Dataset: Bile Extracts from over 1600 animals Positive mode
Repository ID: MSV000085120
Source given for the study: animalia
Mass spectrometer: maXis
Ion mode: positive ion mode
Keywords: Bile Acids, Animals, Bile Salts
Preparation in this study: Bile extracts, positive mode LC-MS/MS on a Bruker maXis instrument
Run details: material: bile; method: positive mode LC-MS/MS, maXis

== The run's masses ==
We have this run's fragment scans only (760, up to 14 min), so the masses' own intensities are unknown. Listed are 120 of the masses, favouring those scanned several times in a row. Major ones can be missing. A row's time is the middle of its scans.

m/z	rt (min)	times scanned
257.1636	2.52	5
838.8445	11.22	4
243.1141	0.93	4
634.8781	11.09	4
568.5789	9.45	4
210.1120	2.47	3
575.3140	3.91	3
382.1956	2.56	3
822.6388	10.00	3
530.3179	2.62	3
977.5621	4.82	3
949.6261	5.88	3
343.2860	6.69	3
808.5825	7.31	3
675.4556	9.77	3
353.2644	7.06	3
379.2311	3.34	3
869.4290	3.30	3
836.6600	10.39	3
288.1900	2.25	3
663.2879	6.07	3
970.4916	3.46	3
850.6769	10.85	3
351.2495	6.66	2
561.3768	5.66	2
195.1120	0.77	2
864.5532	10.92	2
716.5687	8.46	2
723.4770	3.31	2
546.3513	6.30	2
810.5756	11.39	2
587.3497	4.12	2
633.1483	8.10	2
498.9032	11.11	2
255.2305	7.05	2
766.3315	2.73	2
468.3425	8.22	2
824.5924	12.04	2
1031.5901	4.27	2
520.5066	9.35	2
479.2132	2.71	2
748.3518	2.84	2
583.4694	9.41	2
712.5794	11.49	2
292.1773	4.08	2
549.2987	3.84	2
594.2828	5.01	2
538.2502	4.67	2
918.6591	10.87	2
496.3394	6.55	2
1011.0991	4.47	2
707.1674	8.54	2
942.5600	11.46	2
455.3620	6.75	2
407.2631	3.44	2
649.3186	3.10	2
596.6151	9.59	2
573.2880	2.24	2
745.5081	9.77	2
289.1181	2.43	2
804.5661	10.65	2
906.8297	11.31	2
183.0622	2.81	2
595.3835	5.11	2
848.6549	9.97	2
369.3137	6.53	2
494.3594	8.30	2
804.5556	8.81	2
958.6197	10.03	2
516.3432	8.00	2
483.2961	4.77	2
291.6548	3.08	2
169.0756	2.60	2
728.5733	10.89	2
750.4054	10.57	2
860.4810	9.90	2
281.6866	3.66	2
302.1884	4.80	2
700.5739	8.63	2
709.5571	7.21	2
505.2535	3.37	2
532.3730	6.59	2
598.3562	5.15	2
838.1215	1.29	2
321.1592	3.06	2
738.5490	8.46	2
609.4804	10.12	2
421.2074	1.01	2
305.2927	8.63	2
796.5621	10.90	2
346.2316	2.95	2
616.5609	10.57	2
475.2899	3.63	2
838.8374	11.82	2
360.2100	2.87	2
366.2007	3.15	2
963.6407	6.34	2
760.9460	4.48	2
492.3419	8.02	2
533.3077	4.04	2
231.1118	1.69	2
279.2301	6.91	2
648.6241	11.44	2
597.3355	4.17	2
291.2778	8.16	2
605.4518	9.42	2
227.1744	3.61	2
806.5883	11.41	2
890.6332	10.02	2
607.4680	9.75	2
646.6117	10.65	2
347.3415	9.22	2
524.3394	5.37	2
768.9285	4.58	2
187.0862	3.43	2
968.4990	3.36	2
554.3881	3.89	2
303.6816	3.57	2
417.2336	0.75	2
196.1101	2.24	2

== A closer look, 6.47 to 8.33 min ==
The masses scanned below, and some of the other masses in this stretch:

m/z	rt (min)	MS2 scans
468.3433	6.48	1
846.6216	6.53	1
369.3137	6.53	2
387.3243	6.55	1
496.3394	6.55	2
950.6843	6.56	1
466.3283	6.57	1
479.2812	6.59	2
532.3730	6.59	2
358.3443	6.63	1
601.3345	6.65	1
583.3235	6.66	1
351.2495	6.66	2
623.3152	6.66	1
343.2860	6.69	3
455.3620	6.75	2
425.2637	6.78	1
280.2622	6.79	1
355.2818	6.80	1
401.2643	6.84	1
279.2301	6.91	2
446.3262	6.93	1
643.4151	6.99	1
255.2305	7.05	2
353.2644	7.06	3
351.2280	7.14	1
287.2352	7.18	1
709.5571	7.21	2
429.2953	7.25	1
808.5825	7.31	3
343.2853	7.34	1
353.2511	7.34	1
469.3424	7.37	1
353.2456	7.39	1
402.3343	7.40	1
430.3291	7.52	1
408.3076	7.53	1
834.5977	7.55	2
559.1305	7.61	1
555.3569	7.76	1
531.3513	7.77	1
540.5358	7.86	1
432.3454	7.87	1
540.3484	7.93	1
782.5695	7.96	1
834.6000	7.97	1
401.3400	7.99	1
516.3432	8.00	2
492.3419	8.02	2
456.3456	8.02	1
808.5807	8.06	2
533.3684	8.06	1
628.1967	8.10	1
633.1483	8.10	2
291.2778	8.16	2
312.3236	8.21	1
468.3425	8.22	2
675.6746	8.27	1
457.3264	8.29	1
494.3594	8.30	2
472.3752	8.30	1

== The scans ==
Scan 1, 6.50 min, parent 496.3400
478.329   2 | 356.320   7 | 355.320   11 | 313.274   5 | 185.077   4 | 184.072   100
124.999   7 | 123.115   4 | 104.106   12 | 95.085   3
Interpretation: Ion formula C24H51NO7P+; adduct and structure open.

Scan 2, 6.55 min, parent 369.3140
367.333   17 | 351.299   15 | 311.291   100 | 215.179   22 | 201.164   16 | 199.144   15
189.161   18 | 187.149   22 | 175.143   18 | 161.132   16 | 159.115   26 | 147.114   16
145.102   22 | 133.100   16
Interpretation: Ion formula C26H41O+; adduct and structure open. This scan alone may not settle the call. Much of the strong signal is not assigned to this ion.

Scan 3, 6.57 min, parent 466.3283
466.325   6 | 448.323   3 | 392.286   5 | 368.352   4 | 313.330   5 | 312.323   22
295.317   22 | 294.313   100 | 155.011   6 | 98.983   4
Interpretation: Ion C23H49NO6P+, likely [M+H]+ of C23H48NO6P; structure open.
Candidates for C23H48NO6P [M+H]+, with the chance of each: CCCCCCCCC=CCCCCCCCCNCCOP(=O)(O)OCC(O)CO (in silico) 9% | not listed 91%

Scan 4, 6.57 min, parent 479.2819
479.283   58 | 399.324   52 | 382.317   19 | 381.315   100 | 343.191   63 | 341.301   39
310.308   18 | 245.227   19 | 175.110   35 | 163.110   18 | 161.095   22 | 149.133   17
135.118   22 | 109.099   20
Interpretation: Losses from the precursor: SO3 to 399.324. Tentative composition C27H43O5S+.
Candidates for C27H42O5S [M+H]+, with the chance of each: CC(CCCC(C)C1CCC2C3C=CC4=CC(=O)CCC4(C)C3CCC12C)COS(=O)(=O)O (in silico) 11% | not listed 89%

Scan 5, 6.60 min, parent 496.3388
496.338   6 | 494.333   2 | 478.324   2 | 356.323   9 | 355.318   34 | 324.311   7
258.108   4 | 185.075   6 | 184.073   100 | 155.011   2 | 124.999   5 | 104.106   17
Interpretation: Ion formula C24H51NO7P+; adduct and structure open. Class: Glycerophospholipids.

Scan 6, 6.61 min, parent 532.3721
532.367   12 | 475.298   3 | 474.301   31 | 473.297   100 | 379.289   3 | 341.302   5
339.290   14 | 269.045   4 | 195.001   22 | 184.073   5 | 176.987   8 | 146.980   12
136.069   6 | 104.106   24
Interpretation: Losses from the precursor: C3H9N to 473.297. Tentatively the lipid LPC O-18:0 (C26H56NO6P, [M+Na]+).

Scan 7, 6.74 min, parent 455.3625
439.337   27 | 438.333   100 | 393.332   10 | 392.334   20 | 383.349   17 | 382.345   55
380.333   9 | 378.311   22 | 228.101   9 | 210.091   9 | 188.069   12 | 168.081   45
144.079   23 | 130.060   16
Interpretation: Ion C29H47N2O2+, likely [M+H]+ of C29H46N2O2; structure open.
Candidates for C29H46N2O2 [M+H]+, with the chance of each: CCCCCCCCCCCCCCCCCC1NC(C(=O)O)Cc2c1[nH]c1ccccc21 (in silico) 20% | not listed 80%

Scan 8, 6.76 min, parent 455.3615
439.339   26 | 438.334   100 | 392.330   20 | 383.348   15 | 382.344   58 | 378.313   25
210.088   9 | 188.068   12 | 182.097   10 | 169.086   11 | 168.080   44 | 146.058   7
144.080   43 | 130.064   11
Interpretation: Ion formula C29H47N2O2+; adduct and structure open.

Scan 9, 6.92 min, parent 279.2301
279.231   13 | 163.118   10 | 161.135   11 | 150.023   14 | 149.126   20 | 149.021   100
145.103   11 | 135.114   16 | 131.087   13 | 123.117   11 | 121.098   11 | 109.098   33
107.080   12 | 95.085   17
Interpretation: Ion formula C18H31O2+; adduct and structure open. This scan alone may not settle the call. Much of the strong signal is not assigned to this ion.

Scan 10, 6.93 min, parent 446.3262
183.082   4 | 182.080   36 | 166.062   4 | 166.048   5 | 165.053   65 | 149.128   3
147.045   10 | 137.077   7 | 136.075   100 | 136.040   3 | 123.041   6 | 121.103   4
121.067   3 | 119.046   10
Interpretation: Ion formula C27H44NO4+; adduct and structure open. Class: Carboxylic acids and derivatives.

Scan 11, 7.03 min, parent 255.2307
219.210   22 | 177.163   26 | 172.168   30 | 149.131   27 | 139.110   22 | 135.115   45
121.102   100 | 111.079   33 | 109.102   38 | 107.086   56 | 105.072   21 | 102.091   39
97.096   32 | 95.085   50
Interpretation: Ion formula C16H31O2+; adduct and structure open.

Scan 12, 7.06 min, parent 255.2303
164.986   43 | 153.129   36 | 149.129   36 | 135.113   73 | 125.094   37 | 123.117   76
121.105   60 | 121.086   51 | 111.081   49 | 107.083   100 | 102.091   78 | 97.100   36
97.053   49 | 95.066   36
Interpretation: Ion formula C16H31O2+; adduct and structure open. This scan alone may not settle the call. Much of the strong signal is not assigned to this ion.

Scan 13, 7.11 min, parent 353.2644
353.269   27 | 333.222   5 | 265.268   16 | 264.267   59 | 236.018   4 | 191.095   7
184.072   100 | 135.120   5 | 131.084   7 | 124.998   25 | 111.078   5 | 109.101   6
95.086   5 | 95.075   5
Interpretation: By mass alone: 109.101 C8H13+, 95.086 C7H11+. No confident formula. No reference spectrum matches.

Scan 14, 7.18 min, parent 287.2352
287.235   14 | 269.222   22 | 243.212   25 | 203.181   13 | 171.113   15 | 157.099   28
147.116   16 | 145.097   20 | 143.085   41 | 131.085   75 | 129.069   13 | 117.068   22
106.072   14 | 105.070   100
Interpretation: Ion formula C20H31O+; adduct and structure open.

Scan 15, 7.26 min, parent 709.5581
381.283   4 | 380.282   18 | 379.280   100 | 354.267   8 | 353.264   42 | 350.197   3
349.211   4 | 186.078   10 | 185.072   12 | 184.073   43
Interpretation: Tentative composition C39H79N2NaO5P+. This ion alone may not settle the call.

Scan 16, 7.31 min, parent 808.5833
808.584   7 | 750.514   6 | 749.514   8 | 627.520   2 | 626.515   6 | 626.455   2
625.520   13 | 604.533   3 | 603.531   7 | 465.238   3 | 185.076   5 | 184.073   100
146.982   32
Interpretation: Likely the lipid PC 38:5 (C46H82NO8P, [M+H]+). This scan alone may not settle the call.

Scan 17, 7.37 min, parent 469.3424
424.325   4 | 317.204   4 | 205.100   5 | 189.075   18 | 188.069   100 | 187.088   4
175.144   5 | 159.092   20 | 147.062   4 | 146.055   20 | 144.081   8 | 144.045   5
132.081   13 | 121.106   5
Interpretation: Ion C29H45N2O3+, likely [M+H]+ of C29H44N2O3; structure open.

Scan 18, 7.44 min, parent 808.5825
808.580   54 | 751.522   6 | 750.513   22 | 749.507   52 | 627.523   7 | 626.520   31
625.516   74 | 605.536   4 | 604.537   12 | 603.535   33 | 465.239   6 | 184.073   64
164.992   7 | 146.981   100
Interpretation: Losses from the precursor: C3H9N to 749.507. Ion formula C46H83NO8P+; adduct and structure open. This scan alone may not settle the call.

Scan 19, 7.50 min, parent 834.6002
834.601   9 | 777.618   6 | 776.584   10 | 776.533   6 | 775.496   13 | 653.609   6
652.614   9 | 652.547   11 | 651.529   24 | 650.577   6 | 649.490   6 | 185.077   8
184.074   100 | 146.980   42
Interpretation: Likely the lipid PC 40:6 (C48H84NO8P, [M+H]+).

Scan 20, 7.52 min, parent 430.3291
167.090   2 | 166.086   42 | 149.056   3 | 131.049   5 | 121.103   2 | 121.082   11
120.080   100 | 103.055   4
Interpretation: Ion C27H44NO3+, likely [M+H]+ of C27H43NO3; structure open. Class: Carboxylic acids and derivatives.

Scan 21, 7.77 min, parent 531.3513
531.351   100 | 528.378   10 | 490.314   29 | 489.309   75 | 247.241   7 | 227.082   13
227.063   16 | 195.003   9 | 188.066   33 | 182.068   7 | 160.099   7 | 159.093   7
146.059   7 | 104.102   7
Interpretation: Tentative composition C32H48N2NaO3+. This ion alone may not settle the call.

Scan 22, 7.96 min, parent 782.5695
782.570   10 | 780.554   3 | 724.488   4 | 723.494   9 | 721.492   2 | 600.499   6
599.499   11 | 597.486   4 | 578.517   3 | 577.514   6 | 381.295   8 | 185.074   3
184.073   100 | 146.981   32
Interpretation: Ion formula C42H82NNaO8P+; adduct and structure open.

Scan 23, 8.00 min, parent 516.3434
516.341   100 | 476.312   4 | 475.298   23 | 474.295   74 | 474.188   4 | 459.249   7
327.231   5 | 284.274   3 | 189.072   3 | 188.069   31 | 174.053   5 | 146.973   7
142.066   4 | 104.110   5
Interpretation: Losses from the precursor: C3H6 to 474.295. Tentative composition C32H47NNaO3+. This ion alone may not settle the call.

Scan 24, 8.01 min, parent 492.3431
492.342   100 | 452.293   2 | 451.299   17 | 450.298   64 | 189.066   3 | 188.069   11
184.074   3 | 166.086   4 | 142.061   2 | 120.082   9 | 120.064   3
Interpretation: Losses from the precursor: C3H6 to 450.298. Ranked ion formulas (unconfirmed): C25H51NO6P+ 0.50. Top candidate: [M+H]+ of C25H50NO6P. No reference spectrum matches.

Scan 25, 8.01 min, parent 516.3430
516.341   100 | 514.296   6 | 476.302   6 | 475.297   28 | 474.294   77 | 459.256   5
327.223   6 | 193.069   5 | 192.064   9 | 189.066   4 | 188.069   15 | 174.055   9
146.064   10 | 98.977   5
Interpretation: Losses from the precursor: C3H6 to 474.294. Tentative composition C32H47NNaO3+. This ion alone may not settle the call.

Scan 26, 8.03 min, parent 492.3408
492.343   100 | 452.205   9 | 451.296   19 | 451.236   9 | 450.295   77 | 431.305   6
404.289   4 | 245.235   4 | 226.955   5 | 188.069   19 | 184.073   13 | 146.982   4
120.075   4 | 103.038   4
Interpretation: Losses from the precursor: C3H6 to 450.295. By mass alone: 103.038 C4H7O3+. No confident formula. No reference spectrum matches.

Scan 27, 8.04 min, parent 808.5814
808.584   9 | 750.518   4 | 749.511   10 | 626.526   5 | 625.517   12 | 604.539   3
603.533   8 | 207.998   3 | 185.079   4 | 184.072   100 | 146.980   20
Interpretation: Likely the lipid PC 38:5 (C46H82NO8P, [M+H]+). This scan alone may not settle the call.

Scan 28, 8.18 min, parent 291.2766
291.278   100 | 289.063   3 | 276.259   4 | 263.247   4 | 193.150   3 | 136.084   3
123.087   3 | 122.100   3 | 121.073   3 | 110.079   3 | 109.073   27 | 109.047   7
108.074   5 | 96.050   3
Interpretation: Tentative composition C19H35N2+. This scan alone may not settle the call.

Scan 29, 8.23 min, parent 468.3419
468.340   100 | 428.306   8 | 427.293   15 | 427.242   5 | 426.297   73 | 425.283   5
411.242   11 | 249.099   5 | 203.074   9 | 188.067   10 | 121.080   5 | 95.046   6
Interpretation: Losses from the precursor: C3H6 to 426.297. Ion C28H47NNaO3+, likely [M+Na]+ of C28H47NO3; structure open. Class: Carboxylic acids and derivatives. This ion alone may not settle the call.

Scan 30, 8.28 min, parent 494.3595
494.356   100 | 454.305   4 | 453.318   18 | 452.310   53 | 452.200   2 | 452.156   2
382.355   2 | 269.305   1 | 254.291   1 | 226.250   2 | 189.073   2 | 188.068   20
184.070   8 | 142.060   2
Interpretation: Losses from the precursor: C3H6 to 452.310. Tentative composition C25H53NO6P+. This scan alone may not settle the call.
Candidates for C25H52NO6P [M+H]+, with the chance of each: CCCCCCCCCCCCCCCCC(COP(=O)([O-])OCC[N+](C)(C)C)OC(C)=O 9% | CCCCCCCCCCCCCCCCCC1OCC(OP(=O)([O-])OCC[N+](C)(C)C)O1 5% | not listed 86%

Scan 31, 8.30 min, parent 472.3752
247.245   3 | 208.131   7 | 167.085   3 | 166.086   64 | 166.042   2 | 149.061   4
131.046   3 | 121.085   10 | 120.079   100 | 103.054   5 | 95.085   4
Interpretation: Ion formula C30H50NO3+; adduct and structure open.

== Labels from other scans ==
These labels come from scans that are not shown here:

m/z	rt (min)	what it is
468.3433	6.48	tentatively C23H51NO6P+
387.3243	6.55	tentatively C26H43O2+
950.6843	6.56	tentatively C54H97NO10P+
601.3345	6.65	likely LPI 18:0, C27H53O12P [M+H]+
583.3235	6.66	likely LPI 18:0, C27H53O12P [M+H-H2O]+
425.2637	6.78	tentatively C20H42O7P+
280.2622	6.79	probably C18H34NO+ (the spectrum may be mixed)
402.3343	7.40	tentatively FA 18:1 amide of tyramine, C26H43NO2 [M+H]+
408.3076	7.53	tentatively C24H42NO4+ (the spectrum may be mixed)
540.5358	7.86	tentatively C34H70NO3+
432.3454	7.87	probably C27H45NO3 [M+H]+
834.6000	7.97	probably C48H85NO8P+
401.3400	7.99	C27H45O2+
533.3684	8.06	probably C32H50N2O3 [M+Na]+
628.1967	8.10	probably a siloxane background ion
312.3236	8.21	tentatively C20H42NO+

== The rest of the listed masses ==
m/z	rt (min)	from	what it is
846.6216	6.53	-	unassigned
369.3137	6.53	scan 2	probably C26H41O+ (the spectrum may be mixed)
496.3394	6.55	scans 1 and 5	C24H51NO7P+
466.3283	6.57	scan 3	probably C23H48NO6P [M+H]+
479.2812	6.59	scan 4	tentatively C27H43O5S+
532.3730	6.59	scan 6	tentatively LPC O-18:0, C26H56NO6P [M+Na]+
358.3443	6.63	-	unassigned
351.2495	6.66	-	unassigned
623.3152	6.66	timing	probably [M+Na]+ of the molecule that gives 601.3345 (likely LPI 18:0)
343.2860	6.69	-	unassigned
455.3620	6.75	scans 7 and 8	probably C29H46N2O2 [M+H]+
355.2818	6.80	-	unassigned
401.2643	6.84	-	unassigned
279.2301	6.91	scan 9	probably C18H31O2+ (the spectrum may be mixed)
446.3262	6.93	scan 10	C27H44NO4+
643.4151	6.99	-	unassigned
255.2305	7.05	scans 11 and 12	C16H31O2+
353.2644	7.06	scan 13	unassigned
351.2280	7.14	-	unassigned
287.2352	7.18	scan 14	C20H31O+
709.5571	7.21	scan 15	tentatively C39H79N2NaO5P+
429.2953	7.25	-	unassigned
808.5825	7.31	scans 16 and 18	likely PC 38:5, C46H82NO8P [M+H]+
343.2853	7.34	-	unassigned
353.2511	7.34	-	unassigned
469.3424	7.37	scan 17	probably C29H44N2O3 [M+H]+
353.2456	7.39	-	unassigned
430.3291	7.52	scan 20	probably C27H43NO3 [M+H]+
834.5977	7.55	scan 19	likely PC 40:6, C48H84NO8P [M+H]+
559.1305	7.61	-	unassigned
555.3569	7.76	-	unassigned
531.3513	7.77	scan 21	tentatively C32H48N2NaO3+
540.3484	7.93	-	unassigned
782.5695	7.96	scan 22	C42H82NNaO8P+
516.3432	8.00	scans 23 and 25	tentatively C32H47NNaO3+
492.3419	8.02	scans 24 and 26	unassigned
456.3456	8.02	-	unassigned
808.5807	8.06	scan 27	likely PC 38:5, C46H82NO8P [M+H]+
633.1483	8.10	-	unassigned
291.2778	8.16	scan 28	tentatively C19H35N2+
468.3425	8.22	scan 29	probably C28H47NO3 [M+Na]+
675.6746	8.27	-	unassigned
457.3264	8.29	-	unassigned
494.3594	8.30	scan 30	tentatively C25H53NO6P+
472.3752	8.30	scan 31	C30H50NO3+

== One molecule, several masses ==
- At 6.65 min, 2 masses probably come from one molecule, likely LPI 18:0 (C27H53O12P): 601.3345 [M+H]+ and 623.3152 [M+Na]+.